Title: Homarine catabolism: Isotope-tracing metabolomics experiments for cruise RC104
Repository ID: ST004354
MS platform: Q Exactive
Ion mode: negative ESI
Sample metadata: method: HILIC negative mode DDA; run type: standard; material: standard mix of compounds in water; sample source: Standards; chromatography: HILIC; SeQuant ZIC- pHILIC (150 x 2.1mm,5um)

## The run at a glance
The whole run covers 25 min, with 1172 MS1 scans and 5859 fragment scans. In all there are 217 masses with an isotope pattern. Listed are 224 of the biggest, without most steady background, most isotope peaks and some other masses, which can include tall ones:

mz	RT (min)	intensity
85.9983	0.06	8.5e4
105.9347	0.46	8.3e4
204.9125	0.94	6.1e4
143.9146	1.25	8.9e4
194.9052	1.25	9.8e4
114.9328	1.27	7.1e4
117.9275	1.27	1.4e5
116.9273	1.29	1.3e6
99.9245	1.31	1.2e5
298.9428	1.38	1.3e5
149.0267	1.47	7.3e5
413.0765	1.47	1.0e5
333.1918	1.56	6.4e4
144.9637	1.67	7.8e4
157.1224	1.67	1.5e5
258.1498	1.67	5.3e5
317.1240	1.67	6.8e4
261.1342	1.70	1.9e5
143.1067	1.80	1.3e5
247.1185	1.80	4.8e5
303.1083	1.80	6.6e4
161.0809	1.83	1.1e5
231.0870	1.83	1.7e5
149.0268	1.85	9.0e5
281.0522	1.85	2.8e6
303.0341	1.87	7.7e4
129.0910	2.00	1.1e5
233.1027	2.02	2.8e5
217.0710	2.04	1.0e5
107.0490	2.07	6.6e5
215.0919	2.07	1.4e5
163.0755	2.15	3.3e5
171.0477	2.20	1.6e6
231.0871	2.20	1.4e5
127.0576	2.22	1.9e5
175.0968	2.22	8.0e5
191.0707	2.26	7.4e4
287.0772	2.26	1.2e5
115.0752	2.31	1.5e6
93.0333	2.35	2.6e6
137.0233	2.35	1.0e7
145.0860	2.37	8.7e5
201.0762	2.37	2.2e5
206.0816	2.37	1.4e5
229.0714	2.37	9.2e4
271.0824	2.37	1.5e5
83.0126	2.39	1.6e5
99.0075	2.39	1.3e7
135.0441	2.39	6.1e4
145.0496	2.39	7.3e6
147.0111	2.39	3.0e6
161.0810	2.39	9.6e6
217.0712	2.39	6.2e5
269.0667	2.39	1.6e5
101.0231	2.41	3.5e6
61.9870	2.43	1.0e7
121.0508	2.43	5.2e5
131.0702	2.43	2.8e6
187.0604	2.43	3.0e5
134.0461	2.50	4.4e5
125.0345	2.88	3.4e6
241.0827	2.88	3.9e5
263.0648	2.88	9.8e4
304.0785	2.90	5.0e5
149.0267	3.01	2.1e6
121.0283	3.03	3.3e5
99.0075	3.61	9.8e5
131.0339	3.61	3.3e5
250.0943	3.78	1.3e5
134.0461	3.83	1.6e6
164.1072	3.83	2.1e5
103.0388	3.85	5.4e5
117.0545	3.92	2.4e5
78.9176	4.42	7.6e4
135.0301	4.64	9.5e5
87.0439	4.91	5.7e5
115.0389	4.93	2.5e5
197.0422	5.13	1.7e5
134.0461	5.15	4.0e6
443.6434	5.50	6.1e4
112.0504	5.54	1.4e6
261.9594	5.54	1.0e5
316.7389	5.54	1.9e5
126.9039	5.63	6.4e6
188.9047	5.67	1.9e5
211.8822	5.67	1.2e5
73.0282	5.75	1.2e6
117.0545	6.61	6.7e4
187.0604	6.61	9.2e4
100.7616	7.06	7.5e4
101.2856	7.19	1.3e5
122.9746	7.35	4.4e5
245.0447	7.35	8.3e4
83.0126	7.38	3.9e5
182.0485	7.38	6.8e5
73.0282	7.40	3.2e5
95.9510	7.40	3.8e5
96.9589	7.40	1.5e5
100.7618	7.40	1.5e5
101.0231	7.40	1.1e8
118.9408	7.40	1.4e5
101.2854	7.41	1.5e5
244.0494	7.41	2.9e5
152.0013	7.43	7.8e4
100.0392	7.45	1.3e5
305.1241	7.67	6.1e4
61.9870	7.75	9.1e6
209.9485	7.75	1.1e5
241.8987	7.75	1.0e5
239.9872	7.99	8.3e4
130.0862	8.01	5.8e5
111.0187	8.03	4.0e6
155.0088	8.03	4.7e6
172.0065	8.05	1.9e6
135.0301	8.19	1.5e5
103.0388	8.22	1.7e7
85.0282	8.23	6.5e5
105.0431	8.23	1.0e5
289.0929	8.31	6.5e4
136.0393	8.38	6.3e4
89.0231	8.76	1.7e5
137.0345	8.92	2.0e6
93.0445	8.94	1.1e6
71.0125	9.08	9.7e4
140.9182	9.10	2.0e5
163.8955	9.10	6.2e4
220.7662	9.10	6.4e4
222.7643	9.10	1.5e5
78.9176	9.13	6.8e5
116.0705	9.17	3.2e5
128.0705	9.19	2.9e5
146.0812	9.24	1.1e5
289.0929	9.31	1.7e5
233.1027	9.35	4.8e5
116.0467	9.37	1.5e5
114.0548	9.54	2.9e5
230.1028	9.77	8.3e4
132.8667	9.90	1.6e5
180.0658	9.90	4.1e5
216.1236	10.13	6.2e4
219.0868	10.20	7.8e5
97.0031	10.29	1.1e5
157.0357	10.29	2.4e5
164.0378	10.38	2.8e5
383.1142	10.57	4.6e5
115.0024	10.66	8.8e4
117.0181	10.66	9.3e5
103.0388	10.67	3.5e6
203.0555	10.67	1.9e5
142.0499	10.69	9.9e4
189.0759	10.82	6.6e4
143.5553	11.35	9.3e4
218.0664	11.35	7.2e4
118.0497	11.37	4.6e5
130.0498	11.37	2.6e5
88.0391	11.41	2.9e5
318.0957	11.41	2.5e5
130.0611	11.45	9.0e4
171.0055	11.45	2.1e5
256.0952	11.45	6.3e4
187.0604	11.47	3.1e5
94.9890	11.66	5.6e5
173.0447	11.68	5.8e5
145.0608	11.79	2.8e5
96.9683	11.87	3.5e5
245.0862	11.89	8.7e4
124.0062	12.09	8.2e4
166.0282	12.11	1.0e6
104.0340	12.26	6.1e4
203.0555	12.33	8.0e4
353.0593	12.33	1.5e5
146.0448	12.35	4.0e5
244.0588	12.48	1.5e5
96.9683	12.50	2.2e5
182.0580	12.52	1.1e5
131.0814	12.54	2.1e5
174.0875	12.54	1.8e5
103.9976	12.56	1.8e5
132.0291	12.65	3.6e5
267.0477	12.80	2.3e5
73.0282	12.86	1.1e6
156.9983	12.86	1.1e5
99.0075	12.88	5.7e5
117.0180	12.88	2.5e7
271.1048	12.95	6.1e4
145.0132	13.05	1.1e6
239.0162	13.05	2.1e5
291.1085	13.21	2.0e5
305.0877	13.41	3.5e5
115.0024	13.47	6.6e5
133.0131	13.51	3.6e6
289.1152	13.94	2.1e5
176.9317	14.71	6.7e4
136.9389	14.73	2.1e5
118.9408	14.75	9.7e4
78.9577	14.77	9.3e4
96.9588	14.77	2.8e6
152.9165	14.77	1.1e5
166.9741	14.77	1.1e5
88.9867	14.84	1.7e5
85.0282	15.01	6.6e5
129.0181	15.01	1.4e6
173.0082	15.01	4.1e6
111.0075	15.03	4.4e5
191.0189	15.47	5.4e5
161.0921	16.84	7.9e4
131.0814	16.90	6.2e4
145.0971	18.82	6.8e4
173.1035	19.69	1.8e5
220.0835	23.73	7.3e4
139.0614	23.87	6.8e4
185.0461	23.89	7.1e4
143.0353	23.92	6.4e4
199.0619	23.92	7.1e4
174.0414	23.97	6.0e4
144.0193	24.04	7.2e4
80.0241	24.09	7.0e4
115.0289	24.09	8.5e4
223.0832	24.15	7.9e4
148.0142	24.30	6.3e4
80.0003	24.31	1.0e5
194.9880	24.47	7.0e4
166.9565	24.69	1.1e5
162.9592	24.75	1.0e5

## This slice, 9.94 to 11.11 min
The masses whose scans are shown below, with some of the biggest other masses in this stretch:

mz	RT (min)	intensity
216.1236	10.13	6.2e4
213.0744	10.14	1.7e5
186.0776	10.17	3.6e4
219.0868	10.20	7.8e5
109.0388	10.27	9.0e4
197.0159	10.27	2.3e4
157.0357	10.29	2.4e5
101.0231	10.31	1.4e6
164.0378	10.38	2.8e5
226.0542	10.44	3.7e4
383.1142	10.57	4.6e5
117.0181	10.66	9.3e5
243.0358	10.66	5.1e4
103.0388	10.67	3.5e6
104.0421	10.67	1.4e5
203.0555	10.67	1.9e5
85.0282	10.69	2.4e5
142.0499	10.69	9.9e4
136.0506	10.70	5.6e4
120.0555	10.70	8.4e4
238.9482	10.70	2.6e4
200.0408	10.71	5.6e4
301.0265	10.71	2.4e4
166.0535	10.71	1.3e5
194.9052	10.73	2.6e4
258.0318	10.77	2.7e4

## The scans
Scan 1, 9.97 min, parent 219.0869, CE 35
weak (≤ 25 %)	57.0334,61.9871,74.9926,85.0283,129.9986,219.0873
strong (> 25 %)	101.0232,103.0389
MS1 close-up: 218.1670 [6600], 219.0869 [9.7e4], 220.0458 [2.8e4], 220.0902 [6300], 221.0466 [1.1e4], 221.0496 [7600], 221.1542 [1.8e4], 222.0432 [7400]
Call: The ion is C9H15O6-. Confidence 0.98.
Peak formulas, by exact mass:
219.0873 C9H15O6- precursor
103.0389 C4H7O3-
101.0232 C4H5O3-
85.0283 C4H5O2-
57.0334 C3H5O-

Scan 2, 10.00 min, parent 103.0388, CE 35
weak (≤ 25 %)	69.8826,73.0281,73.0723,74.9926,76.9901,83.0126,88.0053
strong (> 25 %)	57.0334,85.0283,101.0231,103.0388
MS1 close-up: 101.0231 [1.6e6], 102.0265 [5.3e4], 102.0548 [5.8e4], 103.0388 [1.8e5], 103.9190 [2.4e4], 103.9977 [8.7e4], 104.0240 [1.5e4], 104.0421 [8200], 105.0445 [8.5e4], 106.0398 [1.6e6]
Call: The ion is C4H7O3-. Confidence 0.92.
Peak formulas, by exact mass:
103.0388 C4H7O3- precursor
85.0283 C4H5O2- (H2O lost)
57.0334 C3H5O- (CH2O2 lost)

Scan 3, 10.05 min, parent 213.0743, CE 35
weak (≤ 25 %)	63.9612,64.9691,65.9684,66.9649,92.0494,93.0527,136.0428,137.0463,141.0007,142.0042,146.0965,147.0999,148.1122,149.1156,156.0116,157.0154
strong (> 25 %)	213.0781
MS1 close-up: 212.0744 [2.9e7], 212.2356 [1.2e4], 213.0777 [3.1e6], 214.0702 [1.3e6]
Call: By mass alone: 146.0965 C10H12N-, 92.0494 C6H6N-. Formula: undetermined. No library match. The spectrum may be mixed.

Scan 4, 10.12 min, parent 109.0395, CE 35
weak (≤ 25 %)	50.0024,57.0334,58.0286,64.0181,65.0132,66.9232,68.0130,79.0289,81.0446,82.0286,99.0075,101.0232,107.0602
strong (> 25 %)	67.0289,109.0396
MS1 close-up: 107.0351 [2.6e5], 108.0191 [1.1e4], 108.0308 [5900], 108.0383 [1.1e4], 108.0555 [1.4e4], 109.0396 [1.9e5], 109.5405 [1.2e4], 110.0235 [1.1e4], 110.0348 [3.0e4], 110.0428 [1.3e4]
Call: Precursor loses HCN to 82.0286, C2H2O to 67.0289. By mass alone: 82.0286 C4H4NO-, 68.0130 C3H2NO-, 67.0289 C3H3N2-. Formula: undetermined. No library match.

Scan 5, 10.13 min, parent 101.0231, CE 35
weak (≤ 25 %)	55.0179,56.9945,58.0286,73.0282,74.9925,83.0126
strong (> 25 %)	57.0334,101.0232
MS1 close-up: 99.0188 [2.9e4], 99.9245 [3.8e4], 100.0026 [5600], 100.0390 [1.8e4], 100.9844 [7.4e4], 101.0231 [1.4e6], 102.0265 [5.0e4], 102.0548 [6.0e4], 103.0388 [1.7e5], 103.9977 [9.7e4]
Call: The ion is C4H5O3-. Confidence 0.92.
Peak formulas, by exact mass:
101.0232 C4H5O3- precursor
83.0126 C4H3O2- (H2O lost)
73.0282 C3H5O2- (CO lost)
57.0334 C3H5O- (CO2 lost)
55.0179 C3H3O- (CH2O2 lost)

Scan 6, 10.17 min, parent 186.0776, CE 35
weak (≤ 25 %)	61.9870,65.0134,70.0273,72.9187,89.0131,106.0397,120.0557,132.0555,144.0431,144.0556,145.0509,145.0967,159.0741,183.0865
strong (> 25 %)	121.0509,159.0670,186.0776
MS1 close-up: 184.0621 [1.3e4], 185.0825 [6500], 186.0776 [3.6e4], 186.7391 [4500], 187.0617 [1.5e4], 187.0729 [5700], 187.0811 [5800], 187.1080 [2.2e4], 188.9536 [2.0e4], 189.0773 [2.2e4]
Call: Ion C9H8N5-, likely [M-H]- of C9H9N5; structure open. Confidence 0.91.
Peak formulas, by exact mass:
186.0776 C9H8N5- precursor
159.0670 C8H7N4- (HCN lost)
145.0509 C7H5N4- (C2H3N lost)
144.0556 C8H6N3- (CH2N2 lost)
132.0555 C7H6N3- (C2H2N2 lost)
121.0509 C5H5N4- (C4H3N lost)
120.0557 C6H6N3- (C3H2N2 lost)
106.0397 C5H4N3- (C4H4N2 lost)
65.0134 C3HN2-

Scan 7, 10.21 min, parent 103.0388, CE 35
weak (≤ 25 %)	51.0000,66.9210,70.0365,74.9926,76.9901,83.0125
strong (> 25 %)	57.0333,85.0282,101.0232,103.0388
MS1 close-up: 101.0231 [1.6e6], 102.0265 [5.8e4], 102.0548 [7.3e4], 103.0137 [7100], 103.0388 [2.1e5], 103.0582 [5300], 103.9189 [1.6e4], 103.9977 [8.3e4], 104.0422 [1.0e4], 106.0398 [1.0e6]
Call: The ion is C4H7O3-. Confidence 0.92.
Peak formulas, by exact mass:
103.0388 C4H7O3- precursor
85.0282 C4H5O2- (H2O lost)
57.0333 C3H5O- (CH2O2 lost)

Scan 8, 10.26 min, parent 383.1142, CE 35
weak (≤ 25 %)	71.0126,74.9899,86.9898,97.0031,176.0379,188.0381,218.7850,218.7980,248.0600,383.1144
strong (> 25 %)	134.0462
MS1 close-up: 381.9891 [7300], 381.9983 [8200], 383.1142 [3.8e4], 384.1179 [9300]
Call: [M-H]- of S-adenosylhomocysteine (C14H20N6O5S); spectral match. Nc1ncnc2c1ncn2C1OC(CSCCC(N)C(=O)O)C(O)C1O.
Peak formulas, by exact mass:
383.1144 C14H19N6O5S- precursor
188.0381 C7H10NO3S-
176.0379 C6H10NO3S-
134.0462 C5H4N5- deprotonated adenine
86.9898 C3H3OS-
74.9899 C2H3OS-
71.0126 C3H3O2-

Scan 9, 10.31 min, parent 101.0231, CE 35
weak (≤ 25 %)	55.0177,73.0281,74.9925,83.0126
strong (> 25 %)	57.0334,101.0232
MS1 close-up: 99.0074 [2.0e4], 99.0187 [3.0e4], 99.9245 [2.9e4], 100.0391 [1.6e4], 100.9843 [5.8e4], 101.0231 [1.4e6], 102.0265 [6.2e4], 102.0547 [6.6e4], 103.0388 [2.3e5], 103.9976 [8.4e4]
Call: The ion is C4H5O3-. Confidence 0.92.
Peak formulas, by exact mass:
101.0232 C4H5O3- precursor
83.0126 C4H3O2- (H2O lost)
73.0281 C3H5O2- (CO lost)
57.0334 C3H5O- (CO2 lost)
55.0177 C3H3O- (CH2O2 lost)

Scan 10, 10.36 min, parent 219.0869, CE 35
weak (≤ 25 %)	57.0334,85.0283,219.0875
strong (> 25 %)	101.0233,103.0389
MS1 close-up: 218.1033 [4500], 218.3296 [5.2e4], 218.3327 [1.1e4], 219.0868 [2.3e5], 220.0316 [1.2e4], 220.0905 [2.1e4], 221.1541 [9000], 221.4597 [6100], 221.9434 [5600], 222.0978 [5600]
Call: The ion is C9H15O6-. Confidence 0.98.
Peak formulas, by exact mass:
219.0875 C9H15O6- precursor
103.0389 C4H7O3-
101.0233 C4H5O3-
85.0283 C4H5O2-
57.0334 C3H5O-

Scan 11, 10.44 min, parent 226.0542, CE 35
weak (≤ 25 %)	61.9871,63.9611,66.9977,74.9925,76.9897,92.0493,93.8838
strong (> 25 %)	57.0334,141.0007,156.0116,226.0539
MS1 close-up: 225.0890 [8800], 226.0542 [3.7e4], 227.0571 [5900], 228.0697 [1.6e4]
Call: The ion is C10H12NO3S-. Confidence 0.92. Likely class: Benzene and substituted derivatives.
Peak formulas, by exact mass:
226.0539 C10H12NO3S- precursor
156.0116 C6H6NO2S- (C4H6O lost)
141.0007 C6H5O2S- (C4H7NO lost)
92.0493 C6H6N-
57.0334 C3H5O-

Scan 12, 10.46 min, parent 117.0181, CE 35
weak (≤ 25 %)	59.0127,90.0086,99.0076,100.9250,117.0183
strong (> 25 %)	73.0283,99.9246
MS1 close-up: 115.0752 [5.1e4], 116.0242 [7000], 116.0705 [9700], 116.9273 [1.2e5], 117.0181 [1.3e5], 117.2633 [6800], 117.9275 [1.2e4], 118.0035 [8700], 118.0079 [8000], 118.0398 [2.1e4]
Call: Ion C4H5O4-, likely [M-H]- of C4H6O4; structure open. Confidence 0.99.
Structure candidates for C4H6O4 [M-H]-, most likely first:
Succinic acid, O=C(O)CCC(=O)O (0.38)
not listed (0.62)
Peak formulas, by exact mass:
117.0183 C4H5O4- precursor
99.0076 C4H3O3- (H2O lost)
73.0283 C3H5O2- (CO2 lost)

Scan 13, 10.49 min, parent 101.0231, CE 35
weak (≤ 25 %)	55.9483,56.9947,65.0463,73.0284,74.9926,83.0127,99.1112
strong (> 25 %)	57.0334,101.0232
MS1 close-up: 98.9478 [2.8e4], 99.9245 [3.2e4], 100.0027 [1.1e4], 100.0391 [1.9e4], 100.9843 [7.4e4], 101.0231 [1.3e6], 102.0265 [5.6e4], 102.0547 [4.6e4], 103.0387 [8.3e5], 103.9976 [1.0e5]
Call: The ion is C4H5O3-. Confidence 0.92.
Peak formulas, by exact mass:
101.0232 C4H5O3- precursor
83.0127 C4H3O2- (H2O lost)
73.0284 C3H5O2- (CO lost)
57.0334 C3H5O- (CO2 lost)

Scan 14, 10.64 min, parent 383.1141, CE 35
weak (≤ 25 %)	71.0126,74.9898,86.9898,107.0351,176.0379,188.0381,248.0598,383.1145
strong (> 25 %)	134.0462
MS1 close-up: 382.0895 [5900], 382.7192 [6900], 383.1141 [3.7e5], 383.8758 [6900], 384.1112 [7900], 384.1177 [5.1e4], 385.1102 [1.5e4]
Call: Putatively S-adenosylhomocysteine (C14H20N6O5S, [M-H]-): Nc1ncnc2c1ncn2C1OC(CSCCC(N)C(=O)O)C(O)C1O. Compound class: Nucleosides, nucleotides, and analogues > 5-deoxyribonucleosides.
Peak formulas, by exact mass:
383.1145 C14H19N6O5S- precursor
248.0598 C10H10N5OS-
188.0381 C7H10NO3S-
176.0379 C6H10NO3S-
134.0462 C5H4N5- deprotonated adenine
86.9898 C3H3OS-
74.9898 C2H3OS-
71.0126 C3H3O2-

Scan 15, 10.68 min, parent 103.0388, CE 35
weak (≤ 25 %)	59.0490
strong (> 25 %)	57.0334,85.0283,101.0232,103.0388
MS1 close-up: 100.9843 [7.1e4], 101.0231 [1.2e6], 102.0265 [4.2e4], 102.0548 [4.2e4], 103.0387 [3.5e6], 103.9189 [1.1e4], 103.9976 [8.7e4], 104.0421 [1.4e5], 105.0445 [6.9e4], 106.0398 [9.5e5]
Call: The ion is C4H7O3-. Confidence 0.92.
Peak formulas, by exact mass:
103.0388 C4H7O3- precursor
85.0283 C4H5O2- (H2O lost)
57.0334 C3H5O- (CH2O2 lost)

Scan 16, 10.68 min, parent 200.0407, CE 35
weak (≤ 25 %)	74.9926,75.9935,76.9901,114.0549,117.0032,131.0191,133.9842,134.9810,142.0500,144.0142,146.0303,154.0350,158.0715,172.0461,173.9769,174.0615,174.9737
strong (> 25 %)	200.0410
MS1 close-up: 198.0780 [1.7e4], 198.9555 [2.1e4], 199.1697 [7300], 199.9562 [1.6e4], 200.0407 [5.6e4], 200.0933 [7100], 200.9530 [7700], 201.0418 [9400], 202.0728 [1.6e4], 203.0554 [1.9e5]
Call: Precursor loses CH2O2 to 154.0350. Formula: undetermined. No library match.

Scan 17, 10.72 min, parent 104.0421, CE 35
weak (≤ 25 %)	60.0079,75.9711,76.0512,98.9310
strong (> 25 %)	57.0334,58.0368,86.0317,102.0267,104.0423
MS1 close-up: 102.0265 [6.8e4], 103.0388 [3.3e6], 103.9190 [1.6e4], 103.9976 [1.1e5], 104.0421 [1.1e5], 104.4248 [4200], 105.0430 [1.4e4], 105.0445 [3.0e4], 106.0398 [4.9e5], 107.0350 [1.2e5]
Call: Precursor loses H2O to 86.0317, CH2O2 to 58.0368. Formula: undetermined. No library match. The spectrum may be mixed.

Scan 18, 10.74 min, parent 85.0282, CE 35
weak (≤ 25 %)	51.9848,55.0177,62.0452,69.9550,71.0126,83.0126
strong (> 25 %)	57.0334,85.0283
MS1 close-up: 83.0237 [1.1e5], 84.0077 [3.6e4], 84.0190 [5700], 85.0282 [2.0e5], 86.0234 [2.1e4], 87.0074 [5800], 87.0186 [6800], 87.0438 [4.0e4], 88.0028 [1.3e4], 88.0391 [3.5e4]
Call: Precursor loses CO to 57.0334, CH2O to 55.0177. By mass alone: 83.0126 C4H3O2-, 71.0126 C3H3O2-, 57.0334 C3H5O-, 55.0177 C3H3O-. Formula: undetermined. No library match.

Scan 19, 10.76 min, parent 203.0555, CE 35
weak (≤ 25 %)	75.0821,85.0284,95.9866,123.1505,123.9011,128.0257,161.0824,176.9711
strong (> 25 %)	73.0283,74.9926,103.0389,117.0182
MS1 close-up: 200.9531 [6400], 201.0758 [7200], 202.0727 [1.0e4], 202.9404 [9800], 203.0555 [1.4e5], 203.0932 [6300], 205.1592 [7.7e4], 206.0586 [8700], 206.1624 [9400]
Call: The ion is C8H11O6-. Confidence 1.00.
Peak formulas, by exact mass:
117.0182 C4H5O4- (C4H6O2 lost)
103.0389 C4H7O3-
85.0284 C4H5O2-
73.0283 C3H5O2-

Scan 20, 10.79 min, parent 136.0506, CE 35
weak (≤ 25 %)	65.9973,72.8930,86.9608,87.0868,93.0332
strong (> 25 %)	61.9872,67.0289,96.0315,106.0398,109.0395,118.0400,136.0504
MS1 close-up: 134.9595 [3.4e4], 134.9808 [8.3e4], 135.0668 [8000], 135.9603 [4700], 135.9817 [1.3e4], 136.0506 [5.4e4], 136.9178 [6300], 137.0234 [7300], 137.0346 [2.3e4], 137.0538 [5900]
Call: The ion is C6H6N3O-. Confidence 0.91.
Peak formulas, by exact mass:
136.0504 C6H6N3O- precursor
118.0400 C6H4N3- (H2O lost)
109.0395 C5H5N2O- (HCN lost)
106.0398 C5H4N3- (CH2O lost)
96.0315 C4H4N2O-•
67.0289 C3H3N2- (C3H3NO lost)
65.9973 C3NO- (C3H6N2 lost)

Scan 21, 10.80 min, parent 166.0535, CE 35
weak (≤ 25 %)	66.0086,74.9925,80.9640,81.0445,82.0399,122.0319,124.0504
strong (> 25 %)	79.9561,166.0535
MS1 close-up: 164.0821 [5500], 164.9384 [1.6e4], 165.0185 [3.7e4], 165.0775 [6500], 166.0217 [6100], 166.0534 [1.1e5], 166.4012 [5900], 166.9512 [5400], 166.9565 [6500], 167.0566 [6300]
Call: Formula candidates: C5H12NO3S- 0.60. Top candidate: [M-H]- of C5H13NO3S. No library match.

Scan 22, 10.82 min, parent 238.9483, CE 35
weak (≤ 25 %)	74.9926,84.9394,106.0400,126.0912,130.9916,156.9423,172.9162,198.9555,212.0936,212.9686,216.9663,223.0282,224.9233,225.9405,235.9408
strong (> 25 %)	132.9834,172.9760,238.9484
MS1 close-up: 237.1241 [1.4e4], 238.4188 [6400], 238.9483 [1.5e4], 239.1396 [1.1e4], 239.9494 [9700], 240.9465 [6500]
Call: Reads as inorganic or metal-containing ion. Confidence 0.80.

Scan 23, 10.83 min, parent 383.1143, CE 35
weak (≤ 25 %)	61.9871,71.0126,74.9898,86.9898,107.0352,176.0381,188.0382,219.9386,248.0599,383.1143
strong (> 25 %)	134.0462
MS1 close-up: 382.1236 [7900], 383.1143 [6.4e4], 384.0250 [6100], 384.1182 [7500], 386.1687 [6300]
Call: Level 2: S-adenosylhomocysteine | C14H20N6O5S | [M-H]- | Nc1ncnc2c1ncn2C1OC(CSCCC(N)C(=O)O)C(O)C1O. Compound class: Nucleosides, nucleotides, and analogues / 5-deoxyribonucleosides.
Peak formulas, by exact mass:
383.1143 C14H19N6O5S- precursor
188.0382 C7H10NO3S-
176.0381 C6H10NO3S-
134.0462 C5H4N5- deprotonated adenine
86.9898 C3H3OS-
74.9898 C2H3OS-
71.0126 C3H3O2-

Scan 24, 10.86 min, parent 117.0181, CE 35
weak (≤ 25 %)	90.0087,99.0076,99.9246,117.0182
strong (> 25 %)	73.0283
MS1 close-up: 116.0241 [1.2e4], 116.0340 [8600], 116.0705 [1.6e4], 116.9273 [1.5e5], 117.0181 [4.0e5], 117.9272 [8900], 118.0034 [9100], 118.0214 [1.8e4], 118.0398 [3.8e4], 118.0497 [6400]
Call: [M-H]- of C4H6O4, probably Succinic acid, O=C(O)CCC(=O)O. Confidence 0.72.
Structure candidates for C4H6O4 [M-H]-, most likely first:
Succinic acid, O=C(O)CCC(=O)O (0.72)
not listed (0.28)
Peak formulas, by exact mass:
117.0182 C4H5O4- precursor
99.0076 C4H3O3- (H2O lost)
73.0283 C3H5O2- (CO2 lost)

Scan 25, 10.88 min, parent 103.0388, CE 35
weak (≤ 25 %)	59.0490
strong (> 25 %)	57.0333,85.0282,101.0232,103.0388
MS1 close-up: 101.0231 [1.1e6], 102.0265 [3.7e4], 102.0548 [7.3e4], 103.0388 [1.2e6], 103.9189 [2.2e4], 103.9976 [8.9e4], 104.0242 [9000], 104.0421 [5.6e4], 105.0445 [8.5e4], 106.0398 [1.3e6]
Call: The ion is C4H7O3-. Confidence 0.92.
Peak formulas, by exact mass:
103.0388 C4H7O3- precursor
85.0282 C4H5O2- (H2O lost)
57.0333 C3H5O- (CH2O2 lost)

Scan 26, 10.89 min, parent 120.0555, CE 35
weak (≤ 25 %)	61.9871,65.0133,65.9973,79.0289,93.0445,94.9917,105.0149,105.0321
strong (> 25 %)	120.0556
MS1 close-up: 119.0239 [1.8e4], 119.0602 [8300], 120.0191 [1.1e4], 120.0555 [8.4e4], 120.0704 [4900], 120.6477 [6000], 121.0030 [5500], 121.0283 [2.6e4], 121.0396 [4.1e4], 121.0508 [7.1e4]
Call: Precursor loses HCN to 93.0445. By mass alone: 93.0445 C5H5N2-, 79.0289 C4H3N2-. Formula: undetermined. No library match.

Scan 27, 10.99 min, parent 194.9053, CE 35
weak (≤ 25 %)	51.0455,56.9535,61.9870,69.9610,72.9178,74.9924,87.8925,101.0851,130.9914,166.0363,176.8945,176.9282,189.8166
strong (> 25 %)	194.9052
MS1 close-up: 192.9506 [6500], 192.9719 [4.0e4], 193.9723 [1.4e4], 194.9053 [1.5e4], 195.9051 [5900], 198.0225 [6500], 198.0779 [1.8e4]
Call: Reads as inorganic or metal-containing ion. Confidence 0.65.

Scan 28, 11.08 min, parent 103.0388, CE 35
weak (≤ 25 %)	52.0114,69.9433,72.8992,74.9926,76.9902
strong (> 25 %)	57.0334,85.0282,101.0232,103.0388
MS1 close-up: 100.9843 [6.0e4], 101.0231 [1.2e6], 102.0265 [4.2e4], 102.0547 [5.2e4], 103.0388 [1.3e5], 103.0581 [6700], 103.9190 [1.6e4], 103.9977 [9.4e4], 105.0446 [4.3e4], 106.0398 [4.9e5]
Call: The ion is C4H7O3-. Confidence 0.92.
Peak formulas, by exact mass:
103.0388 C4H7O3- precursor
85.0282 C4H5O2- (H2O lost)
57.0334 C3H5O- (CH2O2 lost)

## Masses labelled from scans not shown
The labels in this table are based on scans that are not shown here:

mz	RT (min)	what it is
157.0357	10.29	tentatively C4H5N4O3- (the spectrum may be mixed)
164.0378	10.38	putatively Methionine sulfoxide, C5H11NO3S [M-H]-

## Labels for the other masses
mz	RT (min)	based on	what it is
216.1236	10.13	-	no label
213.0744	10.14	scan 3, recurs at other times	no label (perhaps background, or a peak's tail)
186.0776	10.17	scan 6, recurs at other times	probably C9H9N5 [M-H]- (perhaps background, or a peak's tail)
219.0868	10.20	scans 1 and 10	C9H15O6-
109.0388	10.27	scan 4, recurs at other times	no label (perhaps background, or a peak's tail)
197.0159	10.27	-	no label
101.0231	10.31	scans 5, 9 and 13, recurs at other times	C4H5O3- (perhaps background, or a peak's tail)
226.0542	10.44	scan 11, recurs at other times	C10H12NO3S- (perhaps background, or a peak's tail)
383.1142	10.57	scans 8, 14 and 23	putatively S-adenosylhomocysteine, C14H20N6O5S [M-H]-
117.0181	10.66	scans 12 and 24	likely Succinic acid, C4H6O4 [M-H]-
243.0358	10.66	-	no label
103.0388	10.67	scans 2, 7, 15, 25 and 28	C4H7O3-
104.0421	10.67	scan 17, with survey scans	probably an isotope peak of 103.0388
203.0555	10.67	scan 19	C8H11O6-
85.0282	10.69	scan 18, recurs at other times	no label (perhaps background, or a peak's tail)
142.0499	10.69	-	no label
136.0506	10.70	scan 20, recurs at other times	C6H6N3O- (perhaps background, or a peak's tail)
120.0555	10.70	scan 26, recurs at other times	no label (perhaps background, or a peak's tail)
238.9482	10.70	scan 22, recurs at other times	probably an inorganic or metal-containing ion (perhaps background, or a peak's tail)
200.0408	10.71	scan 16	no label
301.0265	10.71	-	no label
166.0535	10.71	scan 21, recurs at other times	no label (perhaps background, or a peak's tail)
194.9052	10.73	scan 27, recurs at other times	probably an inorganic or metal-containing ion (perhaps background, or a peak's tail)
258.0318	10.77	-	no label